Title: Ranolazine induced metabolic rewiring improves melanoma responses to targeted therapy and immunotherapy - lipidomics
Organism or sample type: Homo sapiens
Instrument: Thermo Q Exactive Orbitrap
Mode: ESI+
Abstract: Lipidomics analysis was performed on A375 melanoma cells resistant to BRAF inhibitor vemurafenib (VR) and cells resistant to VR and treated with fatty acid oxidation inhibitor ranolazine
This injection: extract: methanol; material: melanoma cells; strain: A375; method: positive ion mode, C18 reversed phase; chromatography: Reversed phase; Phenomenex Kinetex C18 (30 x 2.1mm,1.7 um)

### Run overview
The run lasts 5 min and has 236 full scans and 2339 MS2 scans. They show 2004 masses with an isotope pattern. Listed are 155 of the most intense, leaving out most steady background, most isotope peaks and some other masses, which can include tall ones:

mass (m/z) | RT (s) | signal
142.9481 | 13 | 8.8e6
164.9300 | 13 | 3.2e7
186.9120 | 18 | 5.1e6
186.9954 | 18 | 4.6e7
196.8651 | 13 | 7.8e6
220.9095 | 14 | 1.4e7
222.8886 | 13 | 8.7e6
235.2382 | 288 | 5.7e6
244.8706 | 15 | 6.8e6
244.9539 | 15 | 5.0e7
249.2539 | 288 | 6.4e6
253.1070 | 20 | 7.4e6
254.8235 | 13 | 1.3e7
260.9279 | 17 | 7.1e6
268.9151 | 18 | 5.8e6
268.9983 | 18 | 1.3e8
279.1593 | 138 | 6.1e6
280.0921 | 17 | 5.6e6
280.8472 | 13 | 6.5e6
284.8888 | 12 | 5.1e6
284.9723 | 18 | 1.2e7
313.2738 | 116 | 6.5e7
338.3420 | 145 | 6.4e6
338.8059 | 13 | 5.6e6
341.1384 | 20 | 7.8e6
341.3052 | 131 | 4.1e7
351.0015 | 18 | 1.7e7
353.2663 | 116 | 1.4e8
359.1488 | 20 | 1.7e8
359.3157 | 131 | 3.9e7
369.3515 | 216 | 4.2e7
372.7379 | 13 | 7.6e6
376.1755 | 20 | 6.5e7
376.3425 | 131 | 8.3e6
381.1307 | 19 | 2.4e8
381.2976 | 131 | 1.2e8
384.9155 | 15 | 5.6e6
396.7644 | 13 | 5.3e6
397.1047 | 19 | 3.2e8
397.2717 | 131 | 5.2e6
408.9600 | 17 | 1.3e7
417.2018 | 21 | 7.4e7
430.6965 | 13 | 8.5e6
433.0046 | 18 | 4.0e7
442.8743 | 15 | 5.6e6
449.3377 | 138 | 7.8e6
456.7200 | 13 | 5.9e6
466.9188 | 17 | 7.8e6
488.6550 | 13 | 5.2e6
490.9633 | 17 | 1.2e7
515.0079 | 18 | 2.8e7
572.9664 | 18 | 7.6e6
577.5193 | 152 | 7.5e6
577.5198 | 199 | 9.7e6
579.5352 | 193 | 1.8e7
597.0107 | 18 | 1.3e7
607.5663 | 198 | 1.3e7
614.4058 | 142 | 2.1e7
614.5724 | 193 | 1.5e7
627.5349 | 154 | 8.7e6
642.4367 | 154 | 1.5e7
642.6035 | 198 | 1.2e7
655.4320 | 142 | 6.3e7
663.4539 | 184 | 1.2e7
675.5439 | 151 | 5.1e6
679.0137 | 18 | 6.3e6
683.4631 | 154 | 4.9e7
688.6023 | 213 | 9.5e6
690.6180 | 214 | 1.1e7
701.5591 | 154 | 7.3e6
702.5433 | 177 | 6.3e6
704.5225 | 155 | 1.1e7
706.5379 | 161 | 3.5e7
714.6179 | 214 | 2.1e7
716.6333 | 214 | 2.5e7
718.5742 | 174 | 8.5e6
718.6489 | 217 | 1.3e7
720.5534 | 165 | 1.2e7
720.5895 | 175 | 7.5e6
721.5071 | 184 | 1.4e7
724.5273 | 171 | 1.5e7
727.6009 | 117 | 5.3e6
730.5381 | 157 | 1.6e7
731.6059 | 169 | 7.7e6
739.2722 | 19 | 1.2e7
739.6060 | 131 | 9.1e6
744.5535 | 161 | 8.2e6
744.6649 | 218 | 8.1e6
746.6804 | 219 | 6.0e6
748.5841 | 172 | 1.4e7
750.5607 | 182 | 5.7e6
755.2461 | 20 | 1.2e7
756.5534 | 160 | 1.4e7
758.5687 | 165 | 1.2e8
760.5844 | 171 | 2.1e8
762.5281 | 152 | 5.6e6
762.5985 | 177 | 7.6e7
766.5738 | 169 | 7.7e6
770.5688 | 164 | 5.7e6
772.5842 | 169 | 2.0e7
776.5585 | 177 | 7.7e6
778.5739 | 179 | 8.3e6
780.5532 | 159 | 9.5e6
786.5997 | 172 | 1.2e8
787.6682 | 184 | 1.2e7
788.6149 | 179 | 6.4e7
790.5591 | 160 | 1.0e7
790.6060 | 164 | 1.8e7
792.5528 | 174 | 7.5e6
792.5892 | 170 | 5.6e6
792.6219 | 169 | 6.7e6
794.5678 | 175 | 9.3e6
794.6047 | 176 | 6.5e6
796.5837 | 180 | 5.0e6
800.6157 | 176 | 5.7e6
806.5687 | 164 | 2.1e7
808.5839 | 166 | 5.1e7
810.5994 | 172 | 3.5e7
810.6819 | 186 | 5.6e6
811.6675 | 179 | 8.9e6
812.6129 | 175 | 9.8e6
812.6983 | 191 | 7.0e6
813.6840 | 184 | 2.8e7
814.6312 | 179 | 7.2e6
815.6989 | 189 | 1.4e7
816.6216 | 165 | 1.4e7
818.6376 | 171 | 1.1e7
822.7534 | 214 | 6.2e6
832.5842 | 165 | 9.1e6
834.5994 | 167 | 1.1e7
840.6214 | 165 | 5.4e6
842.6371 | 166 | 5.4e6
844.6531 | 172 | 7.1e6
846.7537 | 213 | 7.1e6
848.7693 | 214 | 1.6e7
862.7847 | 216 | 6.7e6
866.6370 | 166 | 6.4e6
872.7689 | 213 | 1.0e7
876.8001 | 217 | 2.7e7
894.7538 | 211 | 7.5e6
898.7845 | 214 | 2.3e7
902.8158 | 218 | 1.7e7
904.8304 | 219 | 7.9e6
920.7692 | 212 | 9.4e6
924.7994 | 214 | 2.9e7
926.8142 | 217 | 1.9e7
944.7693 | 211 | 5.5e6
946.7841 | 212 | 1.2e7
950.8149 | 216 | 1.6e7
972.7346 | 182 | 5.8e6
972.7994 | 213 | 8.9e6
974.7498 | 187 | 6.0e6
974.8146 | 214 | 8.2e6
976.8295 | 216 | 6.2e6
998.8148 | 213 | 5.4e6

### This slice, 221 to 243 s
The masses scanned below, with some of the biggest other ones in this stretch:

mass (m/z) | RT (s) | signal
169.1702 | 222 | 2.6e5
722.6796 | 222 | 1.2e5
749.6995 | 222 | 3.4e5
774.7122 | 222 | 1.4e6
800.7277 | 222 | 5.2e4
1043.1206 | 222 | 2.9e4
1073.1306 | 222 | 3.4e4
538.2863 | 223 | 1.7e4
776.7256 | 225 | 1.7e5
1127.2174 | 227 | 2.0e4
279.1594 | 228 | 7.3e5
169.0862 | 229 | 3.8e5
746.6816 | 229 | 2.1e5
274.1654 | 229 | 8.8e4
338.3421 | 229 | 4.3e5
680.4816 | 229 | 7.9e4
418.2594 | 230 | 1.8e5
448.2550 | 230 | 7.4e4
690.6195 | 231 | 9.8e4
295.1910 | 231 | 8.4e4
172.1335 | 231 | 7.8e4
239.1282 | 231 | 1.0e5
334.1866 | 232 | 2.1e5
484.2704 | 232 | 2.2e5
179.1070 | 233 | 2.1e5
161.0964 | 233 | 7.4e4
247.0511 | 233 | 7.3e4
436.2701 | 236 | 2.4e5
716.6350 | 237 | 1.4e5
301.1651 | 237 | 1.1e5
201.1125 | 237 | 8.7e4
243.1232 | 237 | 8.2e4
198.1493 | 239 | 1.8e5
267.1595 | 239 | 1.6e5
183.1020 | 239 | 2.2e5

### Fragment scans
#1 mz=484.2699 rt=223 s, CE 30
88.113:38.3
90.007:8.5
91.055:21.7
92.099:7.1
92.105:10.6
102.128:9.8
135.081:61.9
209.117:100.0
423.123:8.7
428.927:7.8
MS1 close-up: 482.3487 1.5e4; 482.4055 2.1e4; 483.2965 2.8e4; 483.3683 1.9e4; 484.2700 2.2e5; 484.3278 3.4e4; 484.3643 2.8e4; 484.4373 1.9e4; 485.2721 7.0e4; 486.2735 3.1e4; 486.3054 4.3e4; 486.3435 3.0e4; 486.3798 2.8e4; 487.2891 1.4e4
Tentative composition C28H38NO6+. Another ion of the same compound would help confirm this.
Fragment ions: 88.113 C5H14N+; 91.055 C7H7+; 102.128 C6H16N+; 135.081 C9H11O+

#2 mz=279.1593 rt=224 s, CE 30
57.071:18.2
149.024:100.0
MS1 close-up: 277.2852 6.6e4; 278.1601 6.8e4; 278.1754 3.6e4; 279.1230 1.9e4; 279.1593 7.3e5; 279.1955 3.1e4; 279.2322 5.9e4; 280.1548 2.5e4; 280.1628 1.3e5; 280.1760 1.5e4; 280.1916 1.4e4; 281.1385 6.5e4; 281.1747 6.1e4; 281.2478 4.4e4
Tentatively MEHP, CCCCC(CC)COC(=O)c1ccccc1C(=O)O or a related isomer (C16H22O4, [M+H]+).
Fragment ions: 57.071 C4H9+; 149.024 C8H5O3+
Candidates for C16H22O4 [M+H]+, with the chance of each: MEHP, CCCCC(CC)COC(=O)c1ccccc1C(=O)O: 0.32; Octyl hydrogen phthalate, CCCCCCCCOC(=O)c1ccccc1C(=O)O: 0.04; other: 0.64

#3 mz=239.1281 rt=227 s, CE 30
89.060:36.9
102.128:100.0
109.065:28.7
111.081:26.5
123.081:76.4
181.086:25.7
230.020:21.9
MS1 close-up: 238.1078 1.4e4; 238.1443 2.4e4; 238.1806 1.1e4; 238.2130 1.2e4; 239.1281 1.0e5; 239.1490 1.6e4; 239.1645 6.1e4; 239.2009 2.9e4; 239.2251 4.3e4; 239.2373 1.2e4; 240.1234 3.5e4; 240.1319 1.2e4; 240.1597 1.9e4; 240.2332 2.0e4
Tentative composition C13H19O4+. May be an in-source fragment. The spectrum may be mixed.
Fragment ions: 89.060 C4H9O2+; 109.065 C7H9O+; 111.081 C7H11O+; 123.081 C8H11O+

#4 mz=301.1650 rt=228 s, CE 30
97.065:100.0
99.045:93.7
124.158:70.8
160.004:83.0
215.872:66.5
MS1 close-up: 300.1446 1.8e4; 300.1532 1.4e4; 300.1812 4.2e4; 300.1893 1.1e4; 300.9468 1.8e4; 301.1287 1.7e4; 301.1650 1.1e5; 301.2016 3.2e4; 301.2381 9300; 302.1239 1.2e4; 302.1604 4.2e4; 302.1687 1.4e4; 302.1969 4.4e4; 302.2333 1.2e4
Tentative composition C15H25O6+. Another ion of the same compound would help confirm this.

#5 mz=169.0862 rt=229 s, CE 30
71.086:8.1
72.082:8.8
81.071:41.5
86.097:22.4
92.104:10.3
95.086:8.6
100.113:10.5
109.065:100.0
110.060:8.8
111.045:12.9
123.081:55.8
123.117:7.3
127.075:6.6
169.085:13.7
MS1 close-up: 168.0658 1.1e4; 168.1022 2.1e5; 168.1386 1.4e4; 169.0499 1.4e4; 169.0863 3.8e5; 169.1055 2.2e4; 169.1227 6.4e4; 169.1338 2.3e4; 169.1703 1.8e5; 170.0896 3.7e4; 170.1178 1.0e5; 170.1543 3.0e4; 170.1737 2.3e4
Level 4: C9H13O3+.
Fragment ions: 71.086 C5H11+ loss of C4H2O3; 81.071 C6H9+ loss of C3H4O3; 95.086 C7H11+ loss of C2H2O3; 109.065 C7H9O+ loss of C2H4O2; 111.045 C6H7O2+ loss of C3H6O; 123.081 C8H11O+ loss of CH2O2; 127.075 C7H11O2+ loss of C2H2O; 169.085 C9H13O3+ precursor

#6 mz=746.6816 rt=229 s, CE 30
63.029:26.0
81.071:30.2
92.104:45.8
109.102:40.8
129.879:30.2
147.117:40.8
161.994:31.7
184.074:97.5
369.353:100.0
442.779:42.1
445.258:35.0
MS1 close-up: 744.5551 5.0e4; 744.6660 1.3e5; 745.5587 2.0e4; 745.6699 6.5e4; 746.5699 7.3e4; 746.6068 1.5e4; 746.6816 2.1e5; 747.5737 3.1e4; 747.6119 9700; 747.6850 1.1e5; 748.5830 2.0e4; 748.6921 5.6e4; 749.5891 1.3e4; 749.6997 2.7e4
cholesteryl ester; CE 24:4; C51H84O2; [M+NH4]+.
Fragment ions: 81.071 C6H9+; 109.102 C8H13+; 147.117 C11H15+; 369.353 C27H45+

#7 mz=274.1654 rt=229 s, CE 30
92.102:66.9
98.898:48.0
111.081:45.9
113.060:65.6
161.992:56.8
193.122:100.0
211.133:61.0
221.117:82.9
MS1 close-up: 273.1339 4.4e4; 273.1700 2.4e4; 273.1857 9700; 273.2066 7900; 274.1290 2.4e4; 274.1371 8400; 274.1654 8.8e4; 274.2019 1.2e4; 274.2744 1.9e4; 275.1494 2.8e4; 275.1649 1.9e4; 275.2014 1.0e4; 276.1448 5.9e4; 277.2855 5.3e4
Composition C13H24NO5+; not identified further. A better scan would help confirm this.

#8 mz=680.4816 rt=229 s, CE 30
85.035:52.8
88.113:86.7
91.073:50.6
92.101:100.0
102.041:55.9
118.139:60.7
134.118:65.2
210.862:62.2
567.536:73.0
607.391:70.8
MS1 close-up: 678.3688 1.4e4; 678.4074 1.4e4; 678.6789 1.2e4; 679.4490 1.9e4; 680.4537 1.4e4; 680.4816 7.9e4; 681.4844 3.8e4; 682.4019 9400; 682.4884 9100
Composition C42H67NO4P+; not identified further. Another ion of the same compound would help confirm this. Much of the strong signal is not assigned to this ion.

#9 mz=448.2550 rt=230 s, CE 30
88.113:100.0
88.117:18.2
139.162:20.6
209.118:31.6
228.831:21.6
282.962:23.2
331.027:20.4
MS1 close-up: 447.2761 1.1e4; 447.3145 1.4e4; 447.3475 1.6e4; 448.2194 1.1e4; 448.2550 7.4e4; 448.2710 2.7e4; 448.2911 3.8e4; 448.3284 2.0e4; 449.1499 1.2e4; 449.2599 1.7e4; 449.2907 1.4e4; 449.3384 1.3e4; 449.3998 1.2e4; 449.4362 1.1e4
Low-mass fragments fit 88.113 C5H14N+. Candidate ion formulas, none certain: C21H38NO9+ 0.25. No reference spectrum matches. The spectrum may be mixed.

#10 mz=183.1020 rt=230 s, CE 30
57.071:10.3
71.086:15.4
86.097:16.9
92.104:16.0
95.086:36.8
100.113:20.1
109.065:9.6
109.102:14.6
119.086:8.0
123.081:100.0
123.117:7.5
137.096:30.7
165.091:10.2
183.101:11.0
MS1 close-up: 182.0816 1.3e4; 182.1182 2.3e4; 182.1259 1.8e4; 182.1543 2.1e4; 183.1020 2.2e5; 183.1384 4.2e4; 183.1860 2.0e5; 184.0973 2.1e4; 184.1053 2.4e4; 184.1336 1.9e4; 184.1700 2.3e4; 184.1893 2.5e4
Precursor loses CH2O2 to 137.096, C2H4O2 to 123.081. Low-mass fragments fit 123.117 C9H15+, 119.086 C9H11+, 109.102 C8H13+, 95.086 C7H11+, 71.086 C5H11+, 57.071 C4H9+. Formula: undetermined. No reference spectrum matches. The spectrum may be mixed.

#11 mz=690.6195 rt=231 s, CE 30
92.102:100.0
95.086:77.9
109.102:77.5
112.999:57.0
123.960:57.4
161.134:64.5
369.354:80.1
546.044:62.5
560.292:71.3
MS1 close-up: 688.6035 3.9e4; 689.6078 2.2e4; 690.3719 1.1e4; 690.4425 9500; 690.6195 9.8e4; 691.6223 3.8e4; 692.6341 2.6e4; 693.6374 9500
Lipid: CE 20:4 (C47H76O2, [M+NH4]+).
Fragment ions: 95.086 C7H11+; 109.102 C8H13+; 161.134 C12H17+; 369.354 C27H45+

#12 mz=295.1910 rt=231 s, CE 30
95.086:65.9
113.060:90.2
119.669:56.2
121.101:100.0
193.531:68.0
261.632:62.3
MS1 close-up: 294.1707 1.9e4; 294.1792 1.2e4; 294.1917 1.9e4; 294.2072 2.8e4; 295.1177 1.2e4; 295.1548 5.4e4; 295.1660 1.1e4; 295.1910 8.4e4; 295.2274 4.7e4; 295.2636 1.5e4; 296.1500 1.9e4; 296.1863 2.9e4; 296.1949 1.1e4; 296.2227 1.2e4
Tentative composition C17H27O4+. The spectrum may be mixed.
Fragment ions: 95.086 C7H11+; 113.060 C6H9O2+; 121.101 C9H13+

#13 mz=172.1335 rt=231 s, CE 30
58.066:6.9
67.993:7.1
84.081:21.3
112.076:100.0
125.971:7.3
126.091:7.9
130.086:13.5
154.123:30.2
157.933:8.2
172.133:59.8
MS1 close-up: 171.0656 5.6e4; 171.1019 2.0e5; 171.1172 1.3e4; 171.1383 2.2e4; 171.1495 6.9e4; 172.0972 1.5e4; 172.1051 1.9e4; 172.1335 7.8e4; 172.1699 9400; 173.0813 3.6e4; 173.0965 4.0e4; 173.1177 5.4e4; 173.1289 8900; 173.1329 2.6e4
Ion C9H18NO2+, likely [M+H]+ of C9H17NO2; structure open.
Fragment ions: 58.066 C3H8N+; 84.081 C5H10N+ loss of C4H8O2; 112.076 C6H10NO+ loss of C3H8O; 130.086 C6H12NO2+ loss of C3H6; 154.123 C9H16NO+ loss of H2O; 172.133 C9H18NO2+ precursor

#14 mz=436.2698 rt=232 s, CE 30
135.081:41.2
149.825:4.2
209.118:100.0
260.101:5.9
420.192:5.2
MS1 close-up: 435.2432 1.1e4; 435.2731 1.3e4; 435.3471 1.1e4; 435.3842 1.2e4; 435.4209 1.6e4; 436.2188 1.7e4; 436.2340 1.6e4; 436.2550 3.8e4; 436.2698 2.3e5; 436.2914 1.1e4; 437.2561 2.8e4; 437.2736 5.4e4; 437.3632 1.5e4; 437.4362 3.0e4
Tentative composition C24H38NO6+.
Fragment ions: 135.081 C9H11O+; 209.118 C12H17O3+

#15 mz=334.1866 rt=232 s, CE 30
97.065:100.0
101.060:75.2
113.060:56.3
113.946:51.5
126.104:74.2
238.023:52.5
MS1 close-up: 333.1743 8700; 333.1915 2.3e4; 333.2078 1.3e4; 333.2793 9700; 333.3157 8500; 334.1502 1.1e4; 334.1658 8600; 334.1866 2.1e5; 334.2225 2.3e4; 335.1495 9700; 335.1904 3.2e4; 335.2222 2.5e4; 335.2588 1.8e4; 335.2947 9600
Ion C15H28NO7+, likely [M+NH4]+ of C15H24O7; structure open. A better scan would help confirm this.
Fragment ions: 97.065 C6H9O+; 101.060 C5H9O2+; 113.060 C6H9O2+

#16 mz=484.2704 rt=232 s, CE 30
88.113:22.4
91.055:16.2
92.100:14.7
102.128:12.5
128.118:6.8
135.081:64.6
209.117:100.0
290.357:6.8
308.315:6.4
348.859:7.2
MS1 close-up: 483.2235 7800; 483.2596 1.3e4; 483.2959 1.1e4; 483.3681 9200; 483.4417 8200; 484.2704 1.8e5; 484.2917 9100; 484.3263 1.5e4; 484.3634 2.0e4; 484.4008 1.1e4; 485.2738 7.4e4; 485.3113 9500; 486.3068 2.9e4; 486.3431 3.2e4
Tentative composition C28H38NO6+. Another ion of the same compound would help confirm this.
Fragment ions: 88.113 C5H14N+; 91.055 C7H7+; 102.128 C6H16N+; 135.081 C9H11O+; 209.117 C12H17O3+

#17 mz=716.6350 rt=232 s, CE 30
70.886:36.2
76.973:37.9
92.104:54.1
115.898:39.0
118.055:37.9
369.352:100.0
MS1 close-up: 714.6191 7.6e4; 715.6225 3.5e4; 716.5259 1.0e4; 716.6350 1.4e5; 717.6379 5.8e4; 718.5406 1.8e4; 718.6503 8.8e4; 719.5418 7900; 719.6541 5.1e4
Level 3: CE 22:5 | C49H78O2 | [M+NH4]+.
Fragment ions: 369.352 C27H45+

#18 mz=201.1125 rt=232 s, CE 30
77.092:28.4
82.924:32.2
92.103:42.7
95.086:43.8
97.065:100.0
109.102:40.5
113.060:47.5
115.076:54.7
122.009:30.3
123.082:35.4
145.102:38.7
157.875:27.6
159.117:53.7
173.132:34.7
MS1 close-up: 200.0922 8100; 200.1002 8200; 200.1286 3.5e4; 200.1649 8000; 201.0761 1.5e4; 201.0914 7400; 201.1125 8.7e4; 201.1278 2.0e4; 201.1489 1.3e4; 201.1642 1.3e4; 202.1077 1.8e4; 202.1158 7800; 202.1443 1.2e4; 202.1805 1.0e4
Tentative composition C10H17O4+.
Fragment ions: 95.086 C7H11+; 97.065 C6H9O+; 109.102 C8H13+ loss of C2H4O4; 113.060 C6H9O2+ loss of C4H8O2; 115.076 C6H11O2+ loss of C4H6O2; 123.082 C8H11O+ loss of C2H6O3
Candidates for C10H16O4 [M+H]+, with the chance of each: 2-[1-(carboxymethyl)cyclohexyl]acetic acid, O=C(O)CC1(CC(=O)O)CCCCC1: 0.05; CC12CCC3(C)C(C)(OOC3(C)O1)O2: 0.05; other: 0.90

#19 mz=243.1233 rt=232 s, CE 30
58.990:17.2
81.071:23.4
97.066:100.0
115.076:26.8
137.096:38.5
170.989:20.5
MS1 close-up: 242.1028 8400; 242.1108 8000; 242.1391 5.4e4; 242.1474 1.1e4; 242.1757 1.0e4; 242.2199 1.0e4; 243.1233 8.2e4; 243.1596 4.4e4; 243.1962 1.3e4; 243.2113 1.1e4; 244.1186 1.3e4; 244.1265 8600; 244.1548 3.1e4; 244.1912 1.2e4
Precursor loses C6H10O4 to 97.066. Candidate ion formulas, none certain: C12H19O5+ 0.75. If right, neutral C12H18O5, [M+H]+. Under C12H19O5+: fragment formulas: 137.096 C9H13O+, 115.076 C6H11O2+, 97.066 C6H9O+, 81.071 C6H9+. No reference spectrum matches. The spectrum may be mixed.

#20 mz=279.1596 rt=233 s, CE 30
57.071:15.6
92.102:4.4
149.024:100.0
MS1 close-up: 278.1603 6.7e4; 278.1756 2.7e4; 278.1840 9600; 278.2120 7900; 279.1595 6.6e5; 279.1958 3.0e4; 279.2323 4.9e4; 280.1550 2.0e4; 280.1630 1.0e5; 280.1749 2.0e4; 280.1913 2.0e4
Tentatively Dibutyl phthalate, CCCCOC(=O)c1ccccc1C(=O)OCCCC or a related isomer (C16H22O4, [M+H]+).
Fragment ions: 57.071 C4H9+; 149.024 C8H5O3+

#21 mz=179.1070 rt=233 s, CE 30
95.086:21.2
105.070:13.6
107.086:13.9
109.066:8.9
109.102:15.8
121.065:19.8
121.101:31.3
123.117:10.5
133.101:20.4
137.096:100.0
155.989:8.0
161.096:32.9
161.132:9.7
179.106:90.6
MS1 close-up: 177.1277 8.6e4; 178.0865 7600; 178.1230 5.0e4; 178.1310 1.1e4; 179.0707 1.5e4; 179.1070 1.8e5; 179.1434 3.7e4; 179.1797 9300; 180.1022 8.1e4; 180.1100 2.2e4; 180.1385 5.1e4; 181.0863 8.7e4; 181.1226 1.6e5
Composition C11H15O2+; not identified further.
Fragment ions: 95.086 C7H11+ loss of C4H4O2; 105.070 C8H9+ loss of C3H6O2; 107.086 C8H11+ loss of C3H4O2; 109.066 C7H9O+ loss of C4H6O; 109.102 C8H13+ loss of C3H2O2; 121.065 C8H9O+ loss of C3H6O; 121.101 C9H13+ loss of C2H2O2; 123.117 C9H15+ loss of C2O2; 133.101 C10H13+ loss of CH2O2; 137.096 C9H13O+ loss of C2H2O; 161.096 C11H13O+ loss of H2O; 179.106 C11H15O2+ precursor

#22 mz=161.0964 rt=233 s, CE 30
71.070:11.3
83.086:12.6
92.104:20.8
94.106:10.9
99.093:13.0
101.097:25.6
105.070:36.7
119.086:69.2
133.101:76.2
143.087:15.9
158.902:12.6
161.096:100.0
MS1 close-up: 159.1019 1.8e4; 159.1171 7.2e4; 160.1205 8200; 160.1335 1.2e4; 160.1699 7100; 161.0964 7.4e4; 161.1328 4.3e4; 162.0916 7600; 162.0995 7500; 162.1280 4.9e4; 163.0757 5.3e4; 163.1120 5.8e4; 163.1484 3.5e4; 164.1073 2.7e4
Composition C11H13O+; not identified further. A better scan would help confirm this.
Fragment ions: 105.070 C8H9+ loss of C3H4O; 119.086 C9H11+ loss of C2H2O; 133.101 C10H13+ loss of CO; 143.087 C11H11+ loss of H2O; 161.096 C11H13O+ precursor

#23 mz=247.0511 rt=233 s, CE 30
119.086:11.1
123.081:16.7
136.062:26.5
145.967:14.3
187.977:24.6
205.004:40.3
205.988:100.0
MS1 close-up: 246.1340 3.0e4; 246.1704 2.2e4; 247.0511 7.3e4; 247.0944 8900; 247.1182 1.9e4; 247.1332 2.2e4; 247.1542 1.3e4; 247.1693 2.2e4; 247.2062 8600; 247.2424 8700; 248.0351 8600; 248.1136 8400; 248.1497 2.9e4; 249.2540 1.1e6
Likely inorganic or metal-containing ion. The spectrum may be mixed.

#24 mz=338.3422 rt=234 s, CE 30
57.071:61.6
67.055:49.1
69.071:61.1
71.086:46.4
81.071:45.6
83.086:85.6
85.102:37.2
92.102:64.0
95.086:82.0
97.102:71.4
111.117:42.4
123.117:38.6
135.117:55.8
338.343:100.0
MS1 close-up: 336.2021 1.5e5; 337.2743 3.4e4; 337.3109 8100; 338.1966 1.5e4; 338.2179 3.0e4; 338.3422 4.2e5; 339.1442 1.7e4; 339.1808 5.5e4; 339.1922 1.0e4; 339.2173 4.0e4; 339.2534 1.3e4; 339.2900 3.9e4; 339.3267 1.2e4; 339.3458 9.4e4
[M+H]+ of C22H43NO. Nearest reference: FA 22:1 amide; the fit is partial.
Fragment ions: 57.071 C4H9+; 67.055 C5H7+; 69.071 C5H9+; 71.086 C5H11+; 81.071 C6H9+; 83.086 C6H11+; 85.102 C6H13+; 95.086 C7H11+; 97.102 C7H13+; 111.117 C8H15+; 123.117 C9H15+; 135.117 C10H15+; 338.343 C22H44NO+ precursor

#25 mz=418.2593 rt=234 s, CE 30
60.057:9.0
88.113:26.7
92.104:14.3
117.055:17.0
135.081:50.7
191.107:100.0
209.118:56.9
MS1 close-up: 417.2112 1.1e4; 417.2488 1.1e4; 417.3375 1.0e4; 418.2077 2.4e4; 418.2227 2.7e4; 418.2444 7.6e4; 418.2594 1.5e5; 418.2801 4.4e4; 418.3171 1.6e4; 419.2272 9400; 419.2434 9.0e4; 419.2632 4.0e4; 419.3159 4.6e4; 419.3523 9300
Composition C24H36NO5+; not identified further. The spectrum may be mixed.
Fragment ions: 117.055 C5H9O3+; 135.081 C9H11O+; 209.118 C12H17O3+

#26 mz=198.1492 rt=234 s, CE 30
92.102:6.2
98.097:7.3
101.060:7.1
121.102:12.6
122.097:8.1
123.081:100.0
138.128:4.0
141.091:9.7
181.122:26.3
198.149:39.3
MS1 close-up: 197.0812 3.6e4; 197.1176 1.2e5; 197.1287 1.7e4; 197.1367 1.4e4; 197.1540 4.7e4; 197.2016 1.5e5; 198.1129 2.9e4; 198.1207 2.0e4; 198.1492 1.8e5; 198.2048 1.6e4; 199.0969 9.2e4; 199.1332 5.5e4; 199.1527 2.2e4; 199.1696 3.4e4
Composition C11H20NO2+; not identified further.
Fragment ions: 98.097 C6H12N+; 101.060 C5H9O2+ loss of C6H11N; 121.102 C9H13+ loss of C2H7NO2; 122.097 C8H12N+ loss of C3H8O2; 123.081 C8H11O+ loss of C3H9NO; 138.128 C9H16N+ loss of C2H4O2; 141.091 C8H13O2+ loss of C3H7N; 181.122 C11H17O2+ loss of NH3; 198.149 C11H20NO2+ precursor

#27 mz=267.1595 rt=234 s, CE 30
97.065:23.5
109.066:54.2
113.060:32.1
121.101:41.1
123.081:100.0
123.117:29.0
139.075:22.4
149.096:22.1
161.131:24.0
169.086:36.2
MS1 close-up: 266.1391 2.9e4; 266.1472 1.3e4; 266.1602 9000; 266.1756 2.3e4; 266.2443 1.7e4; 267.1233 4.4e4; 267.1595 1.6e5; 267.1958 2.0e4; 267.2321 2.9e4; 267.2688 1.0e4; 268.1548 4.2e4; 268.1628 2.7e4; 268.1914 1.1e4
Composition C15H23O4+; not identified further.
Fragment ions: 97.065 C6H9O+; 109.066 C7H9O+; 113.060 C6H9O2+; 121.101 C9H13+; 123.081 C8H11O+; 123.117 C9H15+; 139.075 C8H11O2+; 169.086 C9H13O3+ loss of C6H10O
Candidates for C15H22O4 [M+H]+, with the chance of each: CC(=O)C=CC12OC1(C)C(OC(C)=O)CCC2(C)C: 0.12; CC1=COC2OC3(C)CCC4C(C)CCC1C24OO3: 0.06; other: 0.82

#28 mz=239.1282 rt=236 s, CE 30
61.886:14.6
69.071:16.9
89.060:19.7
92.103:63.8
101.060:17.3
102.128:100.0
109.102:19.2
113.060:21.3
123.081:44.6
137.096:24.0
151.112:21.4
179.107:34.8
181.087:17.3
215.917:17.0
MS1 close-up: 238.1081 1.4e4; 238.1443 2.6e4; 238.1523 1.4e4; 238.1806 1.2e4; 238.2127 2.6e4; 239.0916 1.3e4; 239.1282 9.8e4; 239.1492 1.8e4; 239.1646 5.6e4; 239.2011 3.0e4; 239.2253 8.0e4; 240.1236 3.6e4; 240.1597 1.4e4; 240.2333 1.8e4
Composition C13H19O4+; not identified further. May be an in-source fragment. The spectrum may be mixed.
Fragment ions: 69.071 C5H9+; 89.060 C4H9O2+; 101.060 C5H9O2+; 109.102 C8H13+; 113.060 C6H9O2+; 123.081 C8H11O+; 137.096 C9H13O+; 151.112 C10H15O+ loss of C3H4O3; 179.107 C11H15O2+ loss of C2H4O2; 181.087 C10H13O3+ loss of C3H6O

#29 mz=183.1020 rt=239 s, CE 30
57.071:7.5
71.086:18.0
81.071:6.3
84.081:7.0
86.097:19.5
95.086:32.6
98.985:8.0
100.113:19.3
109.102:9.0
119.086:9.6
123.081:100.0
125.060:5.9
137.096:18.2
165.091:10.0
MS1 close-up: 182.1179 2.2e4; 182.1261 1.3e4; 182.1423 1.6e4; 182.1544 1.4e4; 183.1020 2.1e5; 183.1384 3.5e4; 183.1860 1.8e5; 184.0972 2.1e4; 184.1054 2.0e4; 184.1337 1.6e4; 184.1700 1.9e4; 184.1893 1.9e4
Precursor loses C2H4O2 to 123.081. Low-mass fragments fit 119.086 C9H11+, 109.102 C8H13+, 95.086 C7H11+, 81.071 C6H9+, 71.086 C5H11+, 57.071 C4H9+. Formula: undetermined. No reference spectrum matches. The spectrum may be mixed.

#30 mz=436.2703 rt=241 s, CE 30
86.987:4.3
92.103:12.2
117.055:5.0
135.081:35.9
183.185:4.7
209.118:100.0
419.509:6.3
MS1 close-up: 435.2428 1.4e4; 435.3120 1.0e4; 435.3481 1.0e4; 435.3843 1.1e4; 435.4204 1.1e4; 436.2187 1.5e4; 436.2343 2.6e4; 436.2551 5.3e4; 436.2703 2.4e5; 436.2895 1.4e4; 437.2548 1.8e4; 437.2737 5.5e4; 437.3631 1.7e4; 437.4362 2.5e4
Likely CC(C)OCC(O)COc1ccc(C(C)(C)c2ccc(OCC(O)CO)cc2)cc1 (C24H34O6, [M+NH4]+).
Fragment ions: 117.055 C5H9O3+; 135.081 C9H11O+; 209.118 C12H17O3+
Candidates for C24H34O6 [M+NH4]+, with the chance of each: CC(C)OCC(O)COc1ccc(C(C)(C)c2ccc(OCC(O)CO)cc2)cc1: 0.77; other: 0.23

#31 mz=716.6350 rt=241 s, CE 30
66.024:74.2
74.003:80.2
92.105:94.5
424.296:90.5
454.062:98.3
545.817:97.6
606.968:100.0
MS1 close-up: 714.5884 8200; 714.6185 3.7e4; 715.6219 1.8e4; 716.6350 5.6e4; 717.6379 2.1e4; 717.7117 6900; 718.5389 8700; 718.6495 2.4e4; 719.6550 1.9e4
Tentative composition C49H82NO2+. A better scan would help confirm this. Much of the strong signal is not assigned to this ion.

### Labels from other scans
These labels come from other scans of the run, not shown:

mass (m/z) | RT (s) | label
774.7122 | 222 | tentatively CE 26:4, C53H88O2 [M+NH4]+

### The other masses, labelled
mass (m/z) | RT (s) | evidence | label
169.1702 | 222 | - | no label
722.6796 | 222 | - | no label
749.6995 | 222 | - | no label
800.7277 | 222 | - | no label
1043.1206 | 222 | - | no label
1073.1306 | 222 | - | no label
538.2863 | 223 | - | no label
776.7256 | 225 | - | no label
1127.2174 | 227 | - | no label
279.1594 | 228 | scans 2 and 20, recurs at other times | tentatively MEHP or an isomer, C16H22O4 [M+H]+, usually a lab contaminant (perhaps background, or a peak's tail)
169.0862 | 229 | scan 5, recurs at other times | C9H13O3+ (perhaps background, or a peak's tail)
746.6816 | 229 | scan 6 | CE 24:4, C51H84O2 [M+NH4]+
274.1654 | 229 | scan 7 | probably C13H24NO5+
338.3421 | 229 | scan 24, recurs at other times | tentatively FA 22:1 amide or an isomer, C22H43NO [M+H]+, usually a lab contaminant (perhaps background, or a peak's tail)
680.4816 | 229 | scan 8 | probably C42H67NO4P+ (the spectrum may be mixed)
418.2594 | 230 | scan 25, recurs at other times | C24H36NO5+ (the spectrum may be mixed) (perhaps background, or a peak's tail)
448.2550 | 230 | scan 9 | no label
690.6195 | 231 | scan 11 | CE 20:4, C47H76O2 [M+NH4]+
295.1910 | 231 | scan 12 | tentatively C17H27O4+ (the spectrum may be mixed)
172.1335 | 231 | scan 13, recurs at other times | probably C9H17NO2 [M+H]+ (perhaps background, or a peak's tail)
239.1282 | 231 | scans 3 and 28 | tentatively C13H19O4+ (the spectrum may be mixed)
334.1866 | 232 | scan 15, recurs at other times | probably C15H24O7 [M+NH4]+ (perhaps background, or a peak's tail)
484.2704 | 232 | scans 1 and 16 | tentatively C28H38NO6+
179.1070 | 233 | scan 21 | C11H15O2+
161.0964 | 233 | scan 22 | probably C11H13O+
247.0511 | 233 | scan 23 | probably an inorganic or metal-containing ion
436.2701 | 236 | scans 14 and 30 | likely CC(C)OCC(O)COc1ccc(C(C)(C)c2ccc(OCC(O)CO)cc2)cc1, C24H34O6 [M+NH4]+, usually a lab contaminant
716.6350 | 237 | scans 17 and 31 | CE 22:5, C49H78O2 [M+NH4]+
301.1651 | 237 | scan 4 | tentatively C15H25O6+
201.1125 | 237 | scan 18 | tentatively C10H17O4+
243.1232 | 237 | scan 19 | no label
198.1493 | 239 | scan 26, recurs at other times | C11H20NO2+ (perhaps background, or a peak's tail)
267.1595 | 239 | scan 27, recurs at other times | C15H23O4+ (perhaps background, or a peak's tail)
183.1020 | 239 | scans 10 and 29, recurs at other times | no label (perhaps background, or a peak's tail)